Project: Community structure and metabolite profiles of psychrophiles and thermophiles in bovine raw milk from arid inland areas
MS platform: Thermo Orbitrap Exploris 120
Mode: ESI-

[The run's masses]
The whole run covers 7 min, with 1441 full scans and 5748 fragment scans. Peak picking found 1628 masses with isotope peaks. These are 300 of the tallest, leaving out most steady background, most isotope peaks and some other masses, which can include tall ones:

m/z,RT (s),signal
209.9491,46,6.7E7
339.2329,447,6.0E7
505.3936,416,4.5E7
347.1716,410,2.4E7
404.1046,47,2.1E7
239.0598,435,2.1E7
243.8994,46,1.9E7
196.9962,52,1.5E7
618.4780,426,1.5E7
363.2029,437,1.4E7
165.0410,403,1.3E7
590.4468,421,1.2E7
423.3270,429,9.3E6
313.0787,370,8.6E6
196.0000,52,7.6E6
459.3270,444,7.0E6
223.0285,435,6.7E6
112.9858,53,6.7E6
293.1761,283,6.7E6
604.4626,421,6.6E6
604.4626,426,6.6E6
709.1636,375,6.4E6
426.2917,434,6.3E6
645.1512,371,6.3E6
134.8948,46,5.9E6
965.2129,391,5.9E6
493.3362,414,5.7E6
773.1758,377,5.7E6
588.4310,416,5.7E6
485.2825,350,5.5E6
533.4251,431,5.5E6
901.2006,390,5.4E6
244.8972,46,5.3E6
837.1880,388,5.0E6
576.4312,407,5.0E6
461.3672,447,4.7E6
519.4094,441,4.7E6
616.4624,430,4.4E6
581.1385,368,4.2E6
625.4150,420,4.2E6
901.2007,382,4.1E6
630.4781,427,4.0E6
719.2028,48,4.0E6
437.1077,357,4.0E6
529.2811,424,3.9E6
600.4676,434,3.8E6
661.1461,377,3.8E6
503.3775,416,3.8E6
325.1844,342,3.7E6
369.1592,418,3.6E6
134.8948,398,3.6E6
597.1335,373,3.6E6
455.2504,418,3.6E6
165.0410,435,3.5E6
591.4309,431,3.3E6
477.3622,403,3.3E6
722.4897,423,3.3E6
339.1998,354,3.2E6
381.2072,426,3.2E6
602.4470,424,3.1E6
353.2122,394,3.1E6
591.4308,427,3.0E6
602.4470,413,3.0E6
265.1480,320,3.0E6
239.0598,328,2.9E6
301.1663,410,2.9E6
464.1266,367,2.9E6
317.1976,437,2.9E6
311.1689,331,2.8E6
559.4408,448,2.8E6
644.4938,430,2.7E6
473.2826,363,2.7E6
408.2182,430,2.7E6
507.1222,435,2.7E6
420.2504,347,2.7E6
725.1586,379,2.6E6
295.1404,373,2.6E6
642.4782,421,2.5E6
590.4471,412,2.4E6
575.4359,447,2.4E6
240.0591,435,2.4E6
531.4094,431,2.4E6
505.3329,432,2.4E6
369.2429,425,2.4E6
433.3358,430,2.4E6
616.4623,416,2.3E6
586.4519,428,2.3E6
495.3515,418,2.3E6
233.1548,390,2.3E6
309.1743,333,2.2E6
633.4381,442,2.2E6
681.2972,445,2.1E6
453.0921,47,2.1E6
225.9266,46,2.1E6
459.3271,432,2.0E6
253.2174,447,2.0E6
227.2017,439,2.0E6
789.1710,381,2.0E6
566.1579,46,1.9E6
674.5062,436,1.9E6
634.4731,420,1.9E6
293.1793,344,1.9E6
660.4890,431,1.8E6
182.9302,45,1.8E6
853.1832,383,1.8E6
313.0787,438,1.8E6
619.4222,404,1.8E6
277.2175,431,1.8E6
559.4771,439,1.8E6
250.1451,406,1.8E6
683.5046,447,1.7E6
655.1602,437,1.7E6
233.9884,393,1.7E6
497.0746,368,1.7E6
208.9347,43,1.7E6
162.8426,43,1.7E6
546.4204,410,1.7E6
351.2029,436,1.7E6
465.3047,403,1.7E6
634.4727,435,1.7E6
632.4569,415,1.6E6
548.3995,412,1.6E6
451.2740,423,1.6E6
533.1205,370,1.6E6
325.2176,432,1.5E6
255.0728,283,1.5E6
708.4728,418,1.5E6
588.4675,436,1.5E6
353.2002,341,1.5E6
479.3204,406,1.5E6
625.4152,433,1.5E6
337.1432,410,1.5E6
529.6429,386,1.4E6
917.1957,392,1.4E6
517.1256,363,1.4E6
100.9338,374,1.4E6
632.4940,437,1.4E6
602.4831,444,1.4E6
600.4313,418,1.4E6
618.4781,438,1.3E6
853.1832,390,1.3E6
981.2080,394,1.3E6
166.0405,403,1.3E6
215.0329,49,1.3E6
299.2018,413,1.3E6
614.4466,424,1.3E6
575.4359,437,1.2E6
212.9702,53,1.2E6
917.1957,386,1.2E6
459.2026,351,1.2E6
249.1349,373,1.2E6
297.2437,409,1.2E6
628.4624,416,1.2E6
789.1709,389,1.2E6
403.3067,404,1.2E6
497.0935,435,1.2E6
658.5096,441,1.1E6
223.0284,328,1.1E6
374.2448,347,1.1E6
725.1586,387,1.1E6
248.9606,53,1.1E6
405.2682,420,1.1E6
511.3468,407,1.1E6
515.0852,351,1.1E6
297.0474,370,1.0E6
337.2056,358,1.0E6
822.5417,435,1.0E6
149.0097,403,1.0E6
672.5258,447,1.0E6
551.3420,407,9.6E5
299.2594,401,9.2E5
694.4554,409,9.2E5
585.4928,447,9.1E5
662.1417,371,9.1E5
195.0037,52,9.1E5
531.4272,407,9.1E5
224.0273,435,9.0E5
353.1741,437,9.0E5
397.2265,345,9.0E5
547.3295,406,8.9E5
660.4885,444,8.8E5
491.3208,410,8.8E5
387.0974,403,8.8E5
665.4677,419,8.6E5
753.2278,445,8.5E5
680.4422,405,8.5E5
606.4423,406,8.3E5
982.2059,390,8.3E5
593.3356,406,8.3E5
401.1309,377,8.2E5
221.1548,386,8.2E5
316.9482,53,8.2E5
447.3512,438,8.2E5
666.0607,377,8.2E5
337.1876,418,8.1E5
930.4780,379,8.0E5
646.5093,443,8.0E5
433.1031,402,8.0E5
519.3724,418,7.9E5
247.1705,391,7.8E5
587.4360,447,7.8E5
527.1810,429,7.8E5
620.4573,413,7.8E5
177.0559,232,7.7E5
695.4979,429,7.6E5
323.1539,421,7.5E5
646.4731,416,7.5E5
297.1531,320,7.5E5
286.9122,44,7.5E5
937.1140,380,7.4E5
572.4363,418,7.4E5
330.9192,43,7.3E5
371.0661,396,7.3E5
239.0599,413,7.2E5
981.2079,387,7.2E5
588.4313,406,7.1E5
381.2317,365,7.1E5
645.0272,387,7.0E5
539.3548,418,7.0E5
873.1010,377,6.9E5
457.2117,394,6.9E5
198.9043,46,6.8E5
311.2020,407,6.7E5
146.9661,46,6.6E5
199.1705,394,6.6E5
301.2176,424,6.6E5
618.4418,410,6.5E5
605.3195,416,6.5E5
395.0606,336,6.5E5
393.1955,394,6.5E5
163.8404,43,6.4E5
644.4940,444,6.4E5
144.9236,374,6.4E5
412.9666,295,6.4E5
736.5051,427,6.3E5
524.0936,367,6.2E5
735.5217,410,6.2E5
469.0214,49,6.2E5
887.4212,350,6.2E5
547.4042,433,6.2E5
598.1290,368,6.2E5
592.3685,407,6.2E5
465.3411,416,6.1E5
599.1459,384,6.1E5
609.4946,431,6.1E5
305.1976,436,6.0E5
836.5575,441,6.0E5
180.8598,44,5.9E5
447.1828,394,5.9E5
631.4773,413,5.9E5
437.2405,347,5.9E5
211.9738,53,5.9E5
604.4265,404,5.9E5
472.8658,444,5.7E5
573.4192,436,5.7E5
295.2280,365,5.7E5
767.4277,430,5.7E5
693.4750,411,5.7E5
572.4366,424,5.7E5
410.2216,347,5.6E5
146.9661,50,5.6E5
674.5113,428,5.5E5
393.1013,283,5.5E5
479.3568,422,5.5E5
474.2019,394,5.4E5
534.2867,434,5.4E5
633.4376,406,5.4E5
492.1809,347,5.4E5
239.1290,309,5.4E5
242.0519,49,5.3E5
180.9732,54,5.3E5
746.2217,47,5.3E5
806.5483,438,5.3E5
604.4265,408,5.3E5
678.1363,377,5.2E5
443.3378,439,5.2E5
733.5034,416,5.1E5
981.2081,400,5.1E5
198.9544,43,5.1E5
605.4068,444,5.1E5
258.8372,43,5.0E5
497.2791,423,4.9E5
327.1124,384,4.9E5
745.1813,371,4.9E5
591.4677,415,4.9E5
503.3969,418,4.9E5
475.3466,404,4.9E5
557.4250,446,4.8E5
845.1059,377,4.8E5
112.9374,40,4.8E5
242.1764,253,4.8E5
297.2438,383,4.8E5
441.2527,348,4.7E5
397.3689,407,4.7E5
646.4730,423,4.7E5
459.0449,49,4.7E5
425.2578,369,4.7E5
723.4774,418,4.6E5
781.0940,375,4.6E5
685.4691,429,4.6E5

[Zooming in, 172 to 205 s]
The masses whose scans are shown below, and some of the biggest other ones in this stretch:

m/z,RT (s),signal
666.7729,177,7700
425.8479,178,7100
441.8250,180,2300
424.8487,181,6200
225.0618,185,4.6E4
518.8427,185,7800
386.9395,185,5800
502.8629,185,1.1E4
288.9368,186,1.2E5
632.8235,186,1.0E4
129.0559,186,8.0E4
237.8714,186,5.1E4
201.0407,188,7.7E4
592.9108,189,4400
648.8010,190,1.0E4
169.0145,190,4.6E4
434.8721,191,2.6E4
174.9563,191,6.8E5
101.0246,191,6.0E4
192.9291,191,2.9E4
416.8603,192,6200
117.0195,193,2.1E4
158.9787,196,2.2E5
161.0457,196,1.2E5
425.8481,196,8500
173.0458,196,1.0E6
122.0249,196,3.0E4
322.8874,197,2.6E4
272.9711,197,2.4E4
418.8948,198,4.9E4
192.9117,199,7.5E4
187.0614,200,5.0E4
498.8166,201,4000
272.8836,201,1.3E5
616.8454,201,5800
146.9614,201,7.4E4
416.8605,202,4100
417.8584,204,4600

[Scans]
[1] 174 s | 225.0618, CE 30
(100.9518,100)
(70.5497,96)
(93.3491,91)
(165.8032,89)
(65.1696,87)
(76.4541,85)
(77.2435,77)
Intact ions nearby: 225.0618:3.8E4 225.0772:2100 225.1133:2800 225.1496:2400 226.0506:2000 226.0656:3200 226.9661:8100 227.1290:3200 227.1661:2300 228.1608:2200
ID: Composition C7H13O8-; not identified further. This scan alone may not settle the call. Much of the strong signal is not assigned to this ion.

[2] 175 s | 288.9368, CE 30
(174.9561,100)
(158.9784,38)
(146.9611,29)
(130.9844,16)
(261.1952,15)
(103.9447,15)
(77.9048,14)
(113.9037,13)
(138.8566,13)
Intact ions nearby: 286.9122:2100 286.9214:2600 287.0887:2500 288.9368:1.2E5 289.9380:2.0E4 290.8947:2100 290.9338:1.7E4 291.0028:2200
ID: Likely inorganic or metal-containing ion. Confidence 0.80.

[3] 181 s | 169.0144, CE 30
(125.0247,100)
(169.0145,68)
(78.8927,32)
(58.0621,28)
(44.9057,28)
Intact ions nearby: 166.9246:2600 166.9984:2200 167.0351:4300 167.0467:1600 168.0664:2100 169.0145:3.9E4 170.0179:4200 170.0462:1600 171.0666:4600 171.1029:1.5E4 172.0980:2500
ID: Composition C7H5O5-; not identified further. Confidence 1.00.
Peaks: m/z 169.0145 C7H5O5- (precursor) | m/z 125.0247 C6H5O3-

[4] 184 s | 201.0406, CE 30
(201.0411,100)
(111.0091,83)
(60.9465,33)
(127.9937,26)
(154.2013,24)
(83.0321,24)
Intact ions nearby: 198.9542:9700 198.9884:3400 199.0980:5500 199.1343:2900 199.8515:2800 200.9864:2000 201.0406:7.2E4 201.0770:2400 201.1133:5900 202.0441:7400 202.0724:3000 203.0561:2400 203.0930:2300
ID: Best ion formula, uncertain: C8H9O6-.

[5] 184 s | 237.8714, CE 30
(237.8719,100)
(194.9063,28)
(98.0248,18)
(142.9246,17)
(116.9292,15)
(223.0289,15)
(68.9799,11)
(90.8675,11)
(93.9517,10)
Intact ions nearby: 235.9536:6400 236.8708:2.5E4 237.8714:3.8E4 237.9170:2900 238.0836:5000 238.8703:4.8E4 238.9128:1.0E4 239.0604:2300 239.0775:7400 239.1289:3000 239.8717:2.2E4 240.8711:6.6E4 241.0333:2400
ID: Likely inorganic or metal-containing ion. Confidence 0.80.

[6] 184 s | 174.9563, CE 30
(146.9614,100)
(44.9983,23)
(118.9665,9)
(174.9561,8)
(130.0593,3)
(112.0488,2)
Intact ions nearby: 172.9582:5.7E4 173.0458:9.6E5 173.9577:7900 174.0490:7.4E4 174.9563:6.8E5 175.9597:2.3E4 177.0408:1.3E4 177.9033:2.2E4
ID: Likely inorganic or metal-containing ion. This scan alone may not settle the call. Confidence 0.78.

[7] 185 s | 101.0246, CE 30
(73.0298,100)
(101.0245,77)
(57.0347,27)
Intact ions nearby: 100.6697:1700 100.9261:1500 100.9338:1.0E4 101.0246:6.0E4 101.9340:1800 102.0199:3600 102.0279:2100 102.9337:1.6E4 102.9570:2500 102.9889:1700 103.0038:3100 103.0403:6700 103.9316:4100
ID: Composition C4H5O3-; not identified further. Confidence 0.99.
Peaks: m/z 101.0245 C4H5O3- (precursor) | m/z 73.0298 C3H5O2- | m/z 57.0347 C3H5O-

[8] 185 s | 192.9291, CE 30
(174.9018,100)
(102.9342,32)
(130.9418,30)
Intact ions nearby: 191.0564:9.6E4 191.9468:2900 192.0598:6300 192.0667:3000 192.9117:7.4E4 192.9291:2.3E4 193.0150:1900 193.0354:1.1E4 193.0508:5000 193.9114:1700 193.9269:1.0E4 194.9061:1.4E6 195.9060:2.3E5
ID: Likely inorganic or metal-containing ion. Confidence 0.80. The spectrum may be mixed.

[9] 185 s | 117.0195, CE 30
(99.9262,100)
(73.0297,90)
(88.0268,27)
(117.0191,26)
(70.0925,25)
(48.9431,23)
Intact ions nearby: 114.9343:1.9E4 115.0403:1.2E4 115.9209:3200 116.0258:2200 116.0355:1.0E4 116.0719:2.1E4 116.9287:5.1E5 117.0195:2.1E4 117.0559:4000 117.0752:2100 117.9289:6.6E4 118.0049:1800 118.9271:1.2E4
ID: C4H5O4-; most likely C4H6O4 as [M-H]-. No structure assigned. The spectrum may be mixed.

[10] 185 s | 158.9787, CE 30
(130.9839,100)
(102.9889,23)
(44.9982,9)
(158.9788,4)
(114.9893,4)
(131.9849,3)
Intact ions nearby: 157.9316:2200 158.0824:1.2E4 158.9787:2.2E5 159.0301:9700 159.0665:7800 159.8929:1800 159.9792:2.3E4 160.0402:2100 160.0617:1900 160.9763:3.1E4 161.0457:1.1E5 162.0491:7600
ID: Likely magnesium adduct ion: MgC3H3O6-. Confidence 0.86.

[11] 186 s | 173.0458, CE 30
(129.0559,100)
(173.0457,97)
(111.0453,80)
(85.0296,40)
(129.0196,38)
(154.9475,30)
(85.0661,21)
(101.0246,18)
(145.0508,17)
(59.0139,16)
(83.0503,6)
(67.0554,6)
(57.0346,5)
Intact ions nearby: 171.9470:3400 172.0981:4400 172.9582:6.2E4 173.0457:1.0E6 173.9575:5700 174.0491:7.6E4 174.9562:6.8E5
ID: Composition C7H9O5-; not identified further. Confidence 1.00.
Peaks: m/z 173.0457 C7H9O5- (precursor) | m/z 145.0508 C6H9O4- | m/z 129.0559 C6H9O3- | m/z 129.0196 C5H5O4- | m/z 111.0453 C6H7O2- | m/z 101.0246 C4H5O3- | m/z 85.0661 C5H9O- | m/z 85.0296 C4H5O2- | m/z 83.0503 C5H7O- | m/z 67.0554 C5H7- | m/z 59.0139 C2H3O2- | m/z 57.0346 C3H5O-

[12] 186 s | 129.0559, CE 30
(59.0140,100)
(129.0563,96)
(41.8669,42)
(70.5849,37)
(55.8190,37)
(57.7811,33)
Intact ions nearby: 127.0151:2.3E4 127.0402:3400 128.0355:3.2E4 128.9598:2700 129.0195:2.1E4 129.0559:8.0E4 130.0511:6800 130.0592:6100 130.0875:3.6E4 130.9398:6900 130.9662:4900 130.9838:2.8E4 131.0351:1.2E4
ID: Composition C6H9O3-; not identified further. This scan alone may not settle the call.

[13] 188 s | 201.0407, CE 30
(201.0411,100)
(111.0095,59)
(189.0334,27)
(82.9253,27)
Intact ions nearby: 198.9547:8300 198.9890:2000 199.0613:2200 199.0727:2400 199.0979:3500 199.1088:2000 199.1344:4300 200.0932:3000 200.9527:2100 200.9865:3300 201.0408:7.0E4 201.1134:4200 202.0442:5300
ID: Composition C8H9O6-; not identified further. Confidence 0.94.
Structure candidates for C8H10O6 [M-H]-, most likely first: Ethyl aconitate, CCOC(=O)C=C(CC(=O)O)C(=O)O 6% | 2-(1,2-dihydroxypropyl)-1,3-dioxepine-4,7-dione, CC(O)C(O)C1OC(=O)C=CC(=O)O1 4% | COC1C(=O)OC2C(OC)C(=O)OC12 4% | not listed 86%
Peaks: m/z 201.0411 C8H9O6- (precursor) | m/z 111.0095 C5H3O3-

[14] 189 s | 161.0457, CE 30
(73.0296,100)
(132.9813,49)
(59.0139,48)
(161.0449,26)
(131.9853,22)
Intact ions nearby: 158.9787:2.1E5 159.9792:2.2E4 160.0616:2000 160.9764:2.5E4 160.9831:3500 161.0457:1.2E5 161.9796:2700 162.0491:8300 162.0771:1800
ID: Composition C6H9O5-; not identified further. Confidence 0.99.
Peaks: m/z 161.0449 C6H9O5- (precursor) | m/z 73.0296 C3H5O2- | m/z 59.0139 C2H3O2-

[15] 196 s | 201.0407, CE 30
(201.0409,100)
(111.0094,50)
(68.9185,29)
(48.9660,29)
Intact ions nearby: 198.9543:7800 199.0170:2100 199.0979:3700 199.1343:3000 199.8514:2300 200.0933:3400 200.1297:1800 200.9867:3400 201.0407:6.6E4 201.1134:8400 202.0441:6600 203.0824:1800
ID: Best ion formula, uncertain: C8H9O6-.

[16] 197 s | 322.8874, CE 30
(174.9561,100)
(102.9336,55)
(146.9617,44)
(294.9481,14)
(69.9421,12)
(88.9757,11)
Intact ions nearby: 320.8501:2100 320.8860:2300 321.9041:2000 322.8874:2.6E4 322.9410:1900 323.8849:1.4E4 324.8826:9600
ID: Likely inorganic or metal-containing ion. Confidence 0.80.

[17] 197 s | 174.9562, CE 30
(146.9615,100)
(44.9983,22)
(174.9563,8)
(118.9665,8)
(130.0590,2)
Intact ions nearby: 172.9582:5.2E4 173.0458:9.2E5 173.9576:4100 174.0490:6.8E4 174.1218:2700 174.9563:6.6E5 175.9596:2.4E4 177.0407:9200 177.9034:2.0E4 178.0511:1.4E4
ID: Likely inorganic or metal-containing ion. This scan alone may not settle the call. Confidence 0.78.

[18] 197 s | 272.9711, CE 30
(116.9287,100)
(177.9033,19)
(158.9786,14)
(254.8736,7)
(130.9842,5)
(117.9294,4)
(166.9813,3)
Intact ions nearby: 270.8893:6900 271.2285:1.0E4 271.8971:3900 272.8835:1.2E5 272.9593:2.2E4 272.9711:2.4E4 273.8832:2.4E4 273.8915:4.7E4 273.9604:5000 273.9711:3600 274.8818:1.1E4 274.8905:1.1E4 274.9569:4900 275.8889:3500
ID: Likely inorganic or metal-containing ion. Confidence 0.80. The spectrum may be mixed.

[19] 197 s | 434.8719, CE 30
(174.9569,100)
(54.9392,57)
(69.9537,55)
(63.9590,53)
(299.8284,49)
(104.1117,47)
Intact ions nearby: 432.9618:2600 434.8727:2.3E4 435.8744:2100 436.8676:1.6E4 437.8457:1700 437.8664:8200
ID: Likely inorganic or metal-containing ion. Confidence 0.65.

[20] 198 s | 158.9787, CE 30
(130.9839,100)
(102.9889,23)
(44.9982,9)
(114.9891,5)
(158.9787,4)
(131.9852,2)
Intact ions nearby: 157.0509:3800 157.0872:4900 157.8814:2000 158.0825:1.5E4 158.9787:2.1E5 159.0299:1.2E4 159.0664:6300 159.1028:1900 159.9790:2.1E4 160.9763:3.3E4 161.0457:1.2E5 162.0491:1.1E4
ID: Likely magnesium adduct ion: MgC3H3O6-. Confidence 0.86.

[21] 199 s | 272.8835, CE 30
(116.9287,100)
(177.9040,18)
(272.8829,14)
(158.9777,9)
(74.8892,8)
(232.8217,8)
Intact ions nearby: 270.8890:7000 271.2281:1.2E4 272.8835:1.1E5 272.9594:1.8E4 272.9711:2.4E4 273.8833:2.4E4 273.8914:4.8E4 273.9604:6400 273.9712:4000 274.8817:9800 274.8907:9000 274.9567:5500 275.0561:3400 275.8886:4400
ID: Likely inorganic or metal-containing ion. Confidence 0.80.

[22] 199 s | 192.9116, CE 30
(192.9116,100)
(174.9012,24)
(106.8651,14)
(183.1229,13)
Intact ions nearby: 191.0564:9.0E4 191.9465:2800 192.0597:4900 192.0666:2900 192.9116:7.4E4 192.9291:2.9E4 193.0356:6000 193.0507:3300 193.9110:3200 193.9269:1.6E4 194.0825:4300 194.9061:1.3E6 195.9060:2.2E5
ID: Likely inorganic or metal-containing ion. This scan alone may not settle the call. Confidence 0.78.

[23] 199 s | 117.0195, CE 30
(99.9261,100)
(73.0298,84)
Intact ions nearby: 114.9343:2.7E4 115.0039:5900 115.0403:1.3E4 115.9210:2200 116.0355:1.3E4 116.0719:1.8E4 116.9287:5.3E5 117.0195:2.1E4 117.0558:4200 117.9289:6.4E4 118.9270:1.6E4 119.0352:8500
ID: Likely Succinic acid, O=C(O)CCC(=O)O (C4H6O4, [M-H]-). The spectrum may be mixed.

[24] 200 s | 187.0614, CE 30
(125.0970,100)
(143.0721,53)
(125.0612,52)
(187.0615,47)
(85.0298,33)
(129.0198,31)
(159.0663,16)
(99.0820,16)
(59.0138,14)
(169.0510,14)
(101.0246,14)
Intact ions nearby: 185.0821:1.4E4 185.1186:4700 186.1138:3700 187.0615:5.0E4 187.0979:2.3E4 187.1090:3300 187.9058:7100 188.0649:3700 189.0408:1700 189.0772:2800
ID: C8H11O5-; most likely C8H12O5 as [M-H]-. No structure assigned. Confidence 0.78.
Structure candidates for C8H12O5 [M-H]-, most likely first: 5-ethyl-5-hydroxy-2,2-dimethyl-1,3-dioxane-4,6-dione, CCC1(O)C(=O)OC(C)(C)OC1=O 17% | 3-(2,2-dimethyl-5-oxo-1,3-dioxolan-4-yl)propanoic acid, CC1(C)OC(=O)C(CCC(=O)O)O1 11% | not listed 72%
Peaks: m/z 187.0615 C8H11O5- (precursor) | m/z 169.0510 C8H9O4- | m/z 159.0663 C7H11O4- | m/z 143.0721 C7H11O3- | m/z 129.0198 C5H5O4- | m/z 125.0612 C7H9O2- | m/z 101.0246 C4H5O3- | m/z 99.0820 C6H11O- | m/z 85.0298 C4H5O2- | m/z 59.0138 C2H3O2-

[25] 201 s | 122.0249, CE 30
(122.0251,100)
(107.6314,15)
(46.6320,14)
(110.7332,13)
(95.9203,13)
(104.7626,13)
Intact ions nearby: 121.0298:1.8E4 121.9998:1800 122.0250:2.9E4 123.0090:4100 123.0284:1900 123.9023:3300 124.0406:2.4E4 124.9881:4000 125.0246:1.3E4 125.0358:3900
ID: Best ion formula, uncertain: C6H4NO2-. This scan alone may not settle the call.

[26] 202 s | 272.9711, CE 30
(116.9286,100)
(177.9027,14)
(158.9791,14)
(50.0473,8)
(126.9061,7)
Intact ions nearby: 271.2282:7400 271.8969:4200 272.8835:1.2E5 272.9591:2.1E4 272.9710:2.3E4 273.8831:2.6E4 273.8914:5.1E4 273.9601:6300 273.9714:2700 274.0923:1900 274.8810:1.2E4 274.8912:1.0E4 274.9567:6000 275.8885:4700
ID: Likely inorganic or metal-containing ion. Confidence 0.80. The spectrum may be mixed.

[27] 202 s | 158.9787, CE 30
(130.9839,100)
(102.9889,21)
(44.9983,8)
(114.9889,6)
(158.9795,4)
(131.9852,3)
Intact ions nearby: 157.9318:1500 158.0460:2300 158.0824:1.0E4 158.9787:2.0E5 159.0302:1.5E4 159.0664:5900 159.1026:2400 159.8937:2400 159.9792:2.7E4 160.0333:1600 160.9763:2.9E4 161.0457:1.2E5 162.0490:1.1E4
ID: Likely magnesium adduct ion: MgC3H3O6-. Confidence 0.86.

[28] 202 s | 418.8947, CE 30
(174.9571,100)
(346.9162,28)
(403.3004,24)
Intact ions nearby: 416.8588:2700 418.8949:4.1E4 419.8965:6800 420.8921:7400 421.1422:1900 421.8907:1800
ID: Likely inorganic or metal-containing ion. This scan alone may not settle the call. Confidence 0.78.

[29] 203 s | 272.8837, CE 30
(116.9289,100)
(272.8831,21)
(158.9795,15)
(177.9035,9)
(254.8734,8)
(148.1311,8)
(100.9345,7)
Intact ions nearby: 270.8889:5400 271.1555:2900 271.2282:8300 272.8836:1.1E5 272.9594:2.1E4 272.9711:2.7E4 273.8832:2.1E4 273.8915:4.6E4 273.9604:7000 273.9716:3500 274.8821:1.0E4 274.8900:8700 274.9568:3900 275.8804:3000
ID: Likely inorganic or metal-containing ion. Confidence 0.80.

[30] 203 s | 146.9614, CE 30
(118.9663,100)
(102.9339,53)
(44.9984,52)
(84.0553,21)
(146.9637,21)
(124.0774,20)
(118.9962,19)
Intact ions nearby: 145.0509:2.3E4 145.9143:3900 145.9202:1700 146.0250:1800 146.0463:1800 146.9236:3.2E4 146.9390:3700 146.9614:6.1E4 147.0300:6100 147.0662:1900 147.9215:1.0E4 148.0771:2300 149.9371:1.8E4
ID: Likely inorganic or metal-containing ion. This scan alone may not settle the call. Confidence 0.78.

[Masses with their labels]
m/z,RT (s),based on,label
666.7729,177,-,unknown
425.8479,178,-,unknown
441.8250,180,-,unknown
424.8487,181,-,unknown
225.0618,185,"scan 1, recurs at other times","probably C7H13O8- (the spectrum may be mixed) (perhaps background, or a peak's tail)"
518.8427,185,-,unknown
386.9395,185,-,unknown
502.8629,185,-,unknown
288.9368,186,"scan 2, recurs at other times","probably an inorganic or metal-containing ion (perhaps background, or a peak's tail)"
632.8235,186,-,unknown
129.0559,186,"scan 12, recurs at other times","probably C6H9O3- (perhaps background, or a peak's tail)"
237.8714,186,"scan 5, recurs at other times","probably an inorganic or metal-containing ion (perhaps background, or a peak's tail)"
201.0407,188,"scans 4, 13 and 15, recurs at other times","tentatively C8H9O6- (perhaps background, or a peak's tail)"
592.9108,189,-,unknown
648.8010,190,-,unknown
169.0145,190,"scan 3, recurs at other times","C7H5O5- (perhaps background, or a peak's tail)"
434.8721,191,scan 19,probably an inorganic or metal-containing ion
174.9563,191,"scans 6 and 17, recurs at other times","probably an inorganic or metal-containing ion (perhaps background, or a peak's tail)"
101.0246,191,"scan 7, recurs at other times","C4H5O3- (perhaps background, or a peak's tail)"
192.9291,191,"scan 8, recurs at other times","probably an inorganic or metal-containing ion (perhaps background, or a peak's tail)"
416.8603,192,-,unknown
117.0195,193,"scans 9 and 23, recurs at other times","likely Succinic acid, C4H6O4 [M-H]- (the spectrum may be mixed) (perhaps background, or a peak's tail)"
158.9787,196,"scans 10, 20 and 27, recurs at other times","probably a magnesium adduct ion (perhaps background, or a peak's tail)"
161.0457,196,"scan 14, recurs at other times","C6H9O5- (perhaps background, or a peak's tail)"
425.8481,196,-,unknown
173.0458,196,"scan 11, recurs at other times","C7H9O5- (perhaps background, or a peak's tail)"
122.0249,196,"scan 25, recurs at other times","tentatively C6H4NO2- (perhaps background, or a peak's tail)"
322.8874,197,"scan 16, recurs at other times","probably an inorganic or metal-containing ion (perhaps background, or a peak's tail)"
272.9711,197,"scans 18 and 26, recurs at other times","probably an inorganic or metal-containing ion (perhaps background, or a peak's tail)"
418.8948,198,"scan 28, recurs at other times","probably an inorganic or metal-containing ion (perhaps background, or a peak's tail)"
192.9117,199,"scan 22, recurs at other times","probably an inorganic or metal-containing ion (perhaps background, or a peak's tail)"
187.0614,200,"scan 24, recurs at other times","probably C8H12O5 [M-H]- (perhaps background, or a peak's tail)"
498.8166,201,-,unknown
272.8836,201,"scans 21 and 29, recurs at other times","probably an inorganic or metal-containing ion (perhaps background, or a peak's tail)"
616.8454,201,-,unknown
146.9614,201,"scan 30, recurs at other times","probably an inorganic or metal-containing ion (perhaps background, or a peak's tail)"
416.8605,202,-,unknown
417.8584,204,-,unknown